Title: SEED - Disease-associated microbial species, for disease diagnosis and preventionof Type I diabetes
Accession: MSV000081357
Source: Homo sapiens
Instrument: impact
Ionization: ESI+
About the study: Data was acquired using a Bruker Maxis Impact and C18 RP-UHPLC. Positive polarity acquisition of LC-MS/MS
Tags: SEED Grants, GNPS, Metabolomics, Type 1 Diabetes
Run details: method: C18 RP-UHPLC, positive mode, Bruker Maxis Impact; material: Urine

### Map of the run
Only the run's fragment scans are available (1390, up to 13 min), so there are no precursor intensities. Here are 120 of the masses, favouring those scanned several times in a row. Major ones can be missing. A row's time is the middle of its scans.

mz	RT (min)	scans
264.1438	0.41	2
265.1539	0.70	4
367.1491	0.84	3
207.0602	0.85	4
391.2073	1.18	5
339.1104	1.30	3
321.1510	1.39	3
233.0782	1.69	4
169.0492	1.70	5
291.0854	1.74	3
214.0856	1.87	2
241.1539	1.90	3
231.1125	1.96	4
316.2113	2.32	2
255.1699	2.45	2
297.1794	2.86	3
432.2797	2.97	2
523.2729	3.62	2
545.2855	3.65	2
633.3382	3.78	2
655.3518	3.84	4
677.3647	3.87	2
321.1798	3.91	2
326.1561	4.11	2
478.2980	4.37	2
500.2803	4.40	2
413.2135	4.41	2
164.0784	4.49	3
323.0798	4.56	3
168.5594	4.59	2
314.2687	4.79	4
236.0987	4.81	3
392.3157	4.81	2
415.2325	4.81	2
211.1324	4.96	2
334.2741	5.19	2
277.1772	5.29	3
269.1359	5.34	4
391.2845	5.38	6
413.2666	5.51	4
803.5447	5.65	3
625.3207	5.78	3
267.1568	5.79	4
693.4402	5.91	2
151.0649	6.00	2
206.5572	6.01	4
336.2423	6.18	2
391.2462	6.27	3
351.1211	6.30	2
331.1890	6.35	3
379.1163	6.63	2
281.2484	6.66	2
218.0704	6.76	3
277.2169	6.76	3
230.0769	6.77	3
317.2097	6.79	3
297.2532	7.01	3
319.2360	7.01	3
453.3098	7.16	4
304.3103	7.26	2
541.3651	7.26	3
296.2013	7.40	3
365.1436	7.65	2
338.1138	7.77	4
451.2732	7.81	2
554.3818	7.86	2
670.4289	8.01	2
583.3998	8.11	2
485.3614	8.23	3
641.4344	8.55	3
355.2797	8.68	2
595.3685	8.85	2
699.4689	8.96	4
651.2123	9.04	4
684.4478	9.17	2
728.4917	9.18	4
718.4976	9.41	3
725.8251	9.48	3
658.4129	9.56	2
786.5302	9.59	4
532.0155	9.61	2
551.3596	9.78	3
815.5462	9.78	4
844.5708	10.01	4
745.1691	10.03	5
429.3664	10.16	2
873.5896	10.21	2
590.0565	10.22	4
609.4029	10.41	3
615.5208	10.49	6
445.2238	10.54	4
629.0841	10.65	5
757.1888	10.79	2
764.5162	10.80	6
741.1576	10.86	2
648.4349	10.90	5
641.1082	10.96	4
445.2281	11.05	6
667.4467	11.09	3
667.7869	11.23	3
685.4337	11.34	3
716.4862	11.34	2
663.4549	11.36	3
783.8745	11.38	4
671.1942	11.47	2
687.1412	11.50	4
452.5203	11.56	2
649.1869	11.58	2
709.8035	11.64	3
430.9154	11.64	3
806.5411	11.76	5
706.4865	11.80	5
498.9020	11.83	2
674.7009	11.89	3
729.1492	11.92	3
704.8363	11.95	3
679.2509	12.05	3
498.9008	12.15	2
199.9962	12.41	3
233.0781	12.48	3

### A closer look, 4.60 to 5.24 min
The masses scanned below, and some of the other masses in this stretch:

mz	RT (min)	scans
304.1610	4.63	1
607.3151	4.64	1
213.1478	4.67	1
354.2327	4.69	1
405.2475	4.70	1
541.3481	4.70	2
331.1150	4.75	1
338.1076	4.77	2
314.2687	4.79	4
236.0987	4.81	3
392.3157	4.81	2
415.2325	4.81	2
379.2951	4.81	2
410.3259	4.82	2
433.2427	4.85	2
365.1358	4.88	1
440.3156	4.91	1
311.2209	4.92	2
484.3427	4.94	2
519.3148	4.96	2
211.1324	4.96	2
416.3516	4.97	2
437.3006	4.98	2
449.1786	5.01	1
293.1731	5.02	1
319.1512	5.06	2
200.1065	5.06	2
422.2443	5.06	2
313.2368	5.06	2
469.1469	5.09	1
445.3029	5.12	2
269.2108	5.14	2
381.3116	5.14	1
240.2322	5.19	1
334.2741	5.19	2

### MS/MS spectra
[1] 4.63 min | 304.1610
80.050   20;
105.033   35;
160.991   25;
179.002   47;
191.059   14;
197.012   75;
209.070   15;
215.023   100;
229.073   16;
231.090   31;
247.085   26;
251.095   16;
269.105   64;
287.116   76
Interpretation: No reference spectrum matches. Formula: undetermined. Fragments with one fitting formula: 80.050 C5H6N+.

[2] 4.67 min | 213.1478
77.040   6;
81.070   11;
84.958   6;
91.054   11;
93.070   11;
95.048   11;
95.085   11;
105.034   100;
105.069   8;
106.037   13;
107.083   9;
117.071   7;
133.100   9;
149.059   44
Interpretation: The ion is C12H21O3+. This scan alone may not settle the call. (p = 0.97).
Peak assignments: 81.070 C6H9+; 91.054 C7H7+; 93.070 C7H9+; 95.048 C6H7O+; 95.085 C7H11+; 105.034 C7H5O+; 105.069 C8H9+; 117.071 C9H9+; 133.100 C10H13+

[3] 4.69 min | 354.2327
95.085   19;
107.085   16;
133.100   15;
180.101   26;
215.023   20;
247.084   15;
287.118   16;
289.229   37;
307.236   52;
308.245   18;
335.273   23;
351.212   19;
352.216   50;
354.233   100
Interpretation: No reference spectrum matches. Formula: undetermined. Fragments with one fitting formula: 107.085 C8H11+, 95.085 C7H11+.

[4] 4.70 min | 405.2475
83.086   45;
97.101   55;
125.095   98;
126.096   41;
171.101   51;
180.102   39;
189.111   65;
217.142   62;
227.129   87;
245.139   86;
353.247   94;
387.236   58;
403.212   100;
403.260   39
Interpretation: Ion formula probably C20H37O8+. (p = 0.53).
Peak assignments: 83.086 C6H11+; 97.101 C7H13+; 125.095 C8H13O+; 171.101 C9H15O3+; 189.111 C9H17O4+; 217.142 C11H21O4+; 245.139 C12H21O5+; 387.236 C20H35O7+

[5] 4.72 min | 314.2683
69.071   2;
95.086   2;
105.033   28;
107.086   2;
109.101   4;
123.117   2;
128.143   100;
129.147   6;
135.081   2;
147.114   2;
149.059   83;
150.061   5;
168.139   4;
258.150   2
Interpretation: Ion formula probably C18H36NO3+. This scan alone may not settle the call. (p = 0.77).
Peak assignments: 105.033 C7H5O+; 109.101 C8H13+; 128.143 C8H18N+; 168.139 C10H18NO+

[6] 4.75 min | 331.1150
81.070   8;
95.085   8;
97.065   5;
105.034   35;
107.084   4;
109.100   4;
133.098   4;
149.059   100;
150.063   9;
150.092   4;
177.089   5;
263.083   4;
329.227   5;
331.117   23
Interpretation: Likely formula C16H20O6 ([M+Na]+, ion C16H20NaO6+). (p = 0.77).
Peak assignments: 81.070 C6H9+; 95.085 C7H11+; 97.065 C6H9O+; 105.034 C7H5O+; 107.084 C8H11+; 109.100 C8H13+; 149.059 C9H9O2+; 177.089 C9H14NaO2+; 331.117 C16H20NaO6+ (precursor)
Candidates for C16H20O6 [M+Na]+, with the chance of each: 2-[2-(2-prop-2-enoyloxyethoxy)ethoxy]ethyl benzoate, C=CC(=O)OCCOCCOCCOC(=O)c1ccccc1 (0.09); CCOC(=O)CC1(C2(c3ccccc3)OCCO2)OCCO1 (0.08); something else (0.83)

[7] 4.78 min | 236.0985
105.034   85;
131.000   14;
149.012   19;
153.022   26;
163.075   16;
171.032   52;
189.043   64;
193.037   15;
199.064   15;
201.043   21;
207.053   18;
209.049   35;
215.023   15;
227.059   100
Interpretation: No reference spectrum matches. Formula: undetermined.

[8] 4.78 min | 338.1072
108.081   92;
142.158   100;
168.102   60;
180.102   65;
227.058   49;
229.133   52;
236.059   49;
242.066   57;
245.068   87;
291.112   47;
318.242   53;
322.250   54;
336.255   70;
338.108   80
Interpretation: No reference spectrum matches. Formula: undetermined. Fragments with one fitting formula: 108.081 C7H10N+.

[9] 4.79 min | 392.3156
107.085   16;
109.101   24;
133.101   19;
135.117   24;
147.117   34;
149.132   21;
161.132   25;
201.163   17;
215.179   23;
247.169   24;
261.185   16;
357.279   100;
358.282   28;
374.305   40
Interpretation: Tentatively CC(CCC(=O)O)C1CCC2C3C(O)CC4CC(N)CCC4(C)C3CCC12C or a related isomer (C24H41NO3, [M+H]+). (p = 0.51).
Peak assignments: 107.085 C8H11+; 109.101 C8H13+; 133.101 C10H13+; 135.117 C10H15+; 147.117 C11H15+; 149.132 C11H17+; 161.132 C12H17+; 201.163 C15H21+; 215.179 C16H23+; 247.169 C16H23O2+; 261.185 C17H25O2+; 357.279 C24H37O2+; 374.305 C24H40NO2+
Candidates for C24H41NO3 [M+H]+, with the chance of each: CC(CCC(=O)O)C1CCC2C3C(O)CC4CC(N)CCC4(C)C3CCC12C (0.12); CC(CCC(=O)O)C1CCC2C3CCC4CC(N)CCC4(C)C3CC(O)C12C (0.08); something else (0.80)

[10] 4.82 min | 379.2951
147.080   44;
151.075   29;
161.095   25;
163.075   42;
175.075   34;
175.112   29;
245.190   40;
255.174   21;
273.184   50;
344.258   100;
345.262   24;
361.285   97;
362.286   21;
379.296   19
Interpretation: Likely formula C22H38N2O3 ([M+H]+, ion C22H39N2O3+). (p = 0.77).
Peak assignments: 147.080 C10H11O+; 151.075 C9H11O2+; 161.095 C11H13O+; 163.075 C10H11O2+; 175.075 C11H11O2+; 175.112 C12H15O+; 245.190 C17H25O+; 344.258 C22H34NO2+; 361.285 C22H37N2O2+; 379.296 C22H39N2O3+ (precursor)

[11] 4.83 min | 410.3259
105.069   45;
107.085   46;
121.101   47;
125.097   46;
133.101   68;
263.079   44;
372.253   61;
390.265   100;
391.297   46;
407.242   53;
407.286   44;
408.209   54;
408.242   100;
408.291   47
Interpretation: Ion formula probably C24H44NO4+.

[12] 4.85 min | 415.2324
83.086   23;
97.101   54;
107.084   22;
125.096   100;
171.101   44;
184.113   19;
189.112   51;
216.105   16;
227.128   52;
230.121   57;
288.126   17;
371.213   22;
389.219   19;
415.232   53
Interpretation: The ion is C21H35O8+. This scan alone may not settle the call. (p = 0.92).
Peak assignments: 83.086 C6H11+; 97.101 C7H13+; 125.096 C8H13O+; 171.101 C9H15O3+; 189.112 C9H17O4+; 227.128 C12H19O4+; 389.219 C19H33O8+; 415.232 C21H35O8+ (precursor)

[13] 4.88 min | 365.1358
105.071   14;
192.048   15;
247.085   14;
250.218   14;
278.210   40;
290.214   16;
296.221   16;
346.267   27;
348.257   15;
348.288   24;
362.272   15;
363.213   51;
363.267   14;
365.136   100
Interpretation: The ion is C20H22NaO5+. This ion alone may not settle the call.

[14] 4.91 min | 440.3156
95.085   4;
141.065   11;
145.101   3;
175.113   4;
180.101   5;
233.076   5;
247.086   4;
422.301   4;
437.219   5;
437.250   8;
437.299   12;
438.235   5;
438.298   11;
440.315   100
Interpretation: Ion formula probably C28H42NO3+.

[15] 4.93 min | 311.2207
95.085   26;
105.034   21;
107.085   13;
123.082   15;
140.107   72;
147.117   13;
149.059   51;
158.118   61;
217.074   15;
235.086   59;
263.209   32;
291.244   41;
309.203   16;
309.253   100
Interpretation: The ion is C18H31O4+. This scan alone may not settle the call. Much of the strong signal is not assigned to this ion.

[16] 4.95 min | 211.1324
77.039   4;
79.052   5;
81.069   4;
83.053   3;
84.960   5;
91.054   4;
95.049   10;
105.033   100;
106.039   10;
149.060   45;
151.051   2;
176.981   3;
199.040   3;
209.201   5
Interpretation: Likely formula C12H18O3 ([M+H]+, ion C12H19O3+). (p = 0.84).
Peak assignments: 81.069 C6H9+; 91.054 C7H7+; 95.049 C6H7O+; 105.033 C7H5O+; 149.060 C9H9O2+

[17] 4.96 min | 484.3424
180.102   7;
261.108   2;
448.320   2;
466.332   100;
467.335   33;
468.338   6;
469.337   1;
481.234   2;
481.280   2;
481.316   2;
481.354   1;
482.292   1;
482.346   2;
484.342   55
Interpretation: Likely formula C30H45NO4 ([M+H]+, ion C30H46NO4+). (p = 0.81).
Peak assignments: 180.102 C10H14NO2+; 466.332 C30H44NO3+; 484.342 C30H46NO4+ (precursor)

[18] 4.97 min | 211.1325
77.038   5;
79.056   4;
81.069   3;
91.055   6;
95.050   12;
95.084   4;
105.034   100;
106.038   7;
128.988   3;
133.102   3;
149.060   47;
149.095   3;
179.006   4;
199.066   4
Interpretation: Likely formula C12H18O3 ([M+H]+, ion C12H19O3+). (p = 0.84).
Peak assignments: 77.038 C6H5+; 91.055 C7H7+; 95.050 C6H7O+; 105.034 C7H5O+; 149.060 C9H9O2+

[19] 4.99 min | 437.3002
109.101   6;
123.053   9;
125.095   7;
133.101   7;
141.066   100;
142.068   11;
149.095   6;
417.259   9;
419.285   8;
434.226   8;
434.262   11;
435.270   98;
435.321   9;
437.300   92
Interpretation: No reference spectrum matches. Formula: undetermined. Fragments with one fitting formula: 133.101 C10H13+, 109.101 C8H13+.

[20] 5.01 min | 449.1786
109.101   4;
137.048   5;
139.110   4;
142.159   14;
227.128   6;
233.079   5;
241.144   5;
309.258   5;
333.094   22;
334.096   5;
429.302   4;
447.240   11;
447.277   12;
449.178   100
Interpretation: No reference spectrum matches. Formula: undetermined. Fragments with one fitting formula: 142.159 C9H20N+, 109.101 C8H13+.

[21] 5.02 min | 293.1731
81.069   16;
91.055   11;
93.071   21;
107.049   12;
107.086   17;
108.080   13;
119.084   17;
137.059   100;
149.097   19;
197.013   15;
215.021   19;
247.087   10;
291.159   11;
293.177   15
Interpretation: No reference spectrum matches. Ranked ion formulas (unconfirmed): C17H25O4+ 0.20. Fragments with one fitting formula: 108.080 C7H10N+, 107.086 C8H11+.

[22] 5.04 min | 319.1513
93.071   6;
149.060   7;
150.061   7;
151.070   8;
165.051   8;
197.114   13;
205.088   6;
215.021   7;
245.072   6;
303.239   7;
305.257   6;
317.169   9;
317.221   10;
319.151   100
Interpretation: Ion formula probably C16H24NaO5+.

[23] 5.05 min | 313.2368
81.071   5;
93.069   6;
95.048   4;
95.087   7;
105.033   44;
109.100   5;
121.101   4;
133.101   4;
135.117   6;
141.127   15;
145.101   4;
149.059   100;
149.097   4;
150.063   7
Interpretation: Likely formula C18H32O4 ([M+H]+, ion C18H33O4+). (p = 0.71).
Peak assignments: 81.071 C6H9+; 93.069 C7H9+; 95.048 C6H7O+; 95.087 C7H11+; 105.033 C7H5O+; 109.100 C8H13+; 121.101 C9H13+; 133.101 C10H13+; 135.117 C10H15+; 141.127 C9H17O+; 149.059 C9H9O2+

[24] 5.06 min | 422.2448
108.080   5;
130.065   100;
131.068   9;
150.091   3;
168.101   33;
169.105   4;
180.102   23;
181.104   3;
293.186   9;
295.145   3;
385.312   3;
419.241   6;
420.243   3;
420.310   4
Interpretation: Likely formula C25H31N3O3 ([M+H]+, ion C25H32N3O3+). (p = 0.90).
Peak assignments: 108.080 C7H10N+; 130.065 C9H8N+; 168.101 C9H14NO2+; 180.102 C10H14NO2+; 293.186 C16H25N2O3+

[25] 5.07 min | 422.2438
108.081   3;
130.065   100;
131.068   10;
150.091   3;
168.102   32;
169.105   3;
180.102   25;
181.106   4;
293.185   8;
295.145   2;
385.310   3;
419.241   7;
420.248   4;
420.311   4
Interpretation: Likely formula C25H31N3O3 ([M+H]+, ion C25H32N3O3+). (p = 0.89).
Peak assignments: 130.065 C9H8N+; 168.102 C9H14NO2+; 180.102 C10H14NO2+; 293.185 C16H25N2O3+

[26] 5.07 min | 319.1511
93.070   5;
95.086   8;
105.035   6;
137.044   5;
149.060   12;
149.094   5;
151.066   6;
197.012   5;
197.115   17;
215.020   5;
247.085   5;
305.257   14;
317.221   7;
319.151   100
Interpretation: Ion formula probably C16H24NaO5+.

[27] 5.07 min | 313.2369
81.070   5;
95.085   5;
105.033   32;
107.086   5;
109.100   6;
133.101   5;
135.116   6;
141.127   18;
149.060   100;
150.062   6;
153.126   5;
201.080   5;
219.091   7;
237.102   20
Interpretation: Ion formula probably C18H33O4+. (p = 0.87).
Peak assignments: 81.070 C6H9+; 95.085 C7H11+; 105.033 C7H5O+; 107.086 C8H11+; 109.100 C8H13+; 133.101 C10H13+; 135.116 C10H15+; 141.127 C9H17O+; 149.060 C9H9O2+; 153.126 C10H17O+

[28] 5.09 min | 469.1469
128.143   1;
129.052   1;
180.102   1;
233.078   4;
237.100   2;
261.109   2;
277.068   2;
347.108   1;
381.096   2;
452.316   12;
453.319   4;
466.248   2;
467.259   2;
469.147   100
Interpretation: The ion is C23H26NaO9+. This scan alone may not settle the call.

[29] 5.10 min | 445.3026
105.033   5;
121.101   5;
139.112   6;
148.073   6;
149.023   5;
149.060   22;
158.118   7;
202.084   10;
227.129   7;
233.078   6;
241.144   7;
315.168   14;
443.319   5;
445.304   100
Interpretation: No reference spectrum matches. Ranked ion formulas (unconfirmed): C21H41N4O6+ 0.50. Fragments with one fitting formula: 121.101 C9H13+.

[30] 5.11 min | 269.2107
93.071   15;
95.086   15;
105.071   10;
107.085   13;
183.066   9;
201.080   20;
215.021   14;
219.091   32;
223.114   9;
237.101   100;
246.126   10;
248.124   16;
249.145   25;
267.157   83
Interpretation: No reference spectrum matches. Formula: undetermined. Fragments with one fitting formula: 107.085 C8H11+, 95.086 C7H11+.

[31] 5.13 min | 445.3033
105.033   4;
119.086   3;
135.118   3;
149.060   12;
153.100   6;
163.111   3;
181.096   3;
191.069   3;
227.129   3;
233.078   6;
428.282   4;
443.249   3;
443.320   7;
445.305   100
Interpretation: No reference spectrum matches. Formula: undetermined. Fragments with one fitting formula: 135.118 C10H15+, 119.086 C9H11+.

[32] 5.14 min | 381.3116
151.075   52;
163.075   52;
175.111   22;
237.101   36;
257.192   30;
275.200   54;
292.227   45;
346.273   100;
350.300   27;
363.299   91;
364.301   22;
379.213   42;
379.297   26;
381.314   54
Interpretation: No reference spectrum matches. Ranked ion formulas (unconfirmed): C22H41N2O3+ 0.88. The first would be C22H40N2O3 as [M+H]+. Assuming C22H41N2O3+: fragments: 363.299 C22H39N2O2+, 346.273 C22H36NO2+, 292.227 C18H30NO2+, 175.111 C12H15O+, 163.075 C10H11O2+, 151.075 C9H11O2+. Precursor loses H2O to 363.299, H2O + NH3 to 346.273.

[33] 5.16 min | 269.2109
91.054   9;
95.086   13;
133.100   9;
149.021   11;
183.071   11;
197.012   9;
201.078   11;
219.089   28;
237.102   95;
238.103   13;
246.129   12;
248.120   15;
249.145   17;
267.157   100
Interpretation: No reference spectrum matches. Formula: undetermined. Fragments with one fitting formula: 95.086 C7H11+.

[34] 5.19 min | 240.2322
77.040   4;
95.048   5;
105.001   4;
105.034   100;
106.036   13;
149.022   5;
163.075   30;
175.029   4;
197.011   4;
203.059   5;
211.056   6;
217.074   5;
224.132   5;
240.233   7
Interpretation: Ion formula probably C15H30NO+. This scan alone may not settle the call.

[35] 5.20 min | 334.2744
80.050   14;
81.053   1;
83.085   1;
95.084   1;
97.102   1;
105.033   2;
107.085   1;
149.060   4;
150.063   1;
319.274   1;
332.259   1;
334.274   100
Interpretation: Tentatively 16-pyridin-1-ium-1-ylhexadecanoic acid, O=C(O)CCCCCCCCCCCCCCC[n+]1ccccc1 or a related isomer (C21H36NO2, [M]+). (p = 0.69).
Peak assignments: 80.050 C5H6N+; 83.085 C6H11+; 95.084 C7H11+; 97.102 C7H13+; 105.033 C7H5O+; 149.060 C9H9O2+; 334.274 C21H36NO2+ (precursor)

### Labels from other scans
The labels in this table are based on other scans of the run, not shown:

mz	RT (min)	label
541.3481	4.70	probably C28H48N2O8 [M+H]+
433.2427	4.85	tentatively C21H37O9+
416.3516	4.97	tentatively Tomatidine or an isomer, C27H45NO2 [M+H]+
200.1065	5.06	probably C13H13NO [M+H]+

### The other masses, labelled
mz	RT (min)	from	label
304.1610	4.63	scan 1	unknown
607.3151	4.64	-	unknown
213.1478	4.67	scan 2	probably C12H21O3+
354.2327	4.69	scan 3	unknown
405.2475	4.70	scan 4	tentatively C20H37O8+
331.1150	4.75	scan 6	probably C16H20O6 [M+Na]+
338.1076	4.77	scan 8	unknown
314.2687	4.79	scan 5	tentatively C18H36NO3+
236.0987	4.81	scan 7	unknown
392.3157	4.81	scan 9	tentatively CC(CCC(=O)O)C1CCC2C3C(O)CC4CC(N)CCC4(C)C3CCC12C or an isomer, C24H41NO3 [M+H]+
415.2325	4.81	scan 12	probably C21H35O8+
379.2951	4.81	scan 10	probably C22H38N2O3 [M+H]+
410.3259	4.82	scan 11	tentatively C24H44NO4+
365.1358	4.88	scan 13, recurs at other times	probably C20H22NaO5+ (perhaps background, or a peak's tail)
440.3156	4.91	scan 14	tentatively C28H42NO3+
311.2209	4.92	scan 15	probably C18H31O4+ (the spectrum may be mixed)
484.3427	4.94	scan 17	probably C30H45NO4 [M+H]+
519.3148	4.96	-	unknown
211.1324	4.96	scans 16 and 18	probably C12H18O3 [M+H]+
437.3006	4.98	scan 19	unknown
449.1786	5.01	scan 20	unknown
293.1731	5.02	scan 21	unknown
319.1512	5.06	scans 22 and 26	tentatively C16H24NaO5+
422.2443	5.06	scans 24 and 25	probably C25H31N3O3 [M+H]+
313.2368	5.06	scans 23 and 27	probably C18H32O4 [M+H]+
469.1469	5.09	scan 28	probably C23H26NaO9+
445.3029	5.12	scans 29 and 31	unknown
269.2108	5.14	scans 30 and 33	unknown
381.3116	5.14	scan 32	unknown
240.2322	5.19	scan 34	tentatively C15H30NO+
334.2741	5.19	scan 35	tentatively 16-pyridin-1-ium-1-ylhexadecanoic acid or an isomer, C21H36NO2 [M]+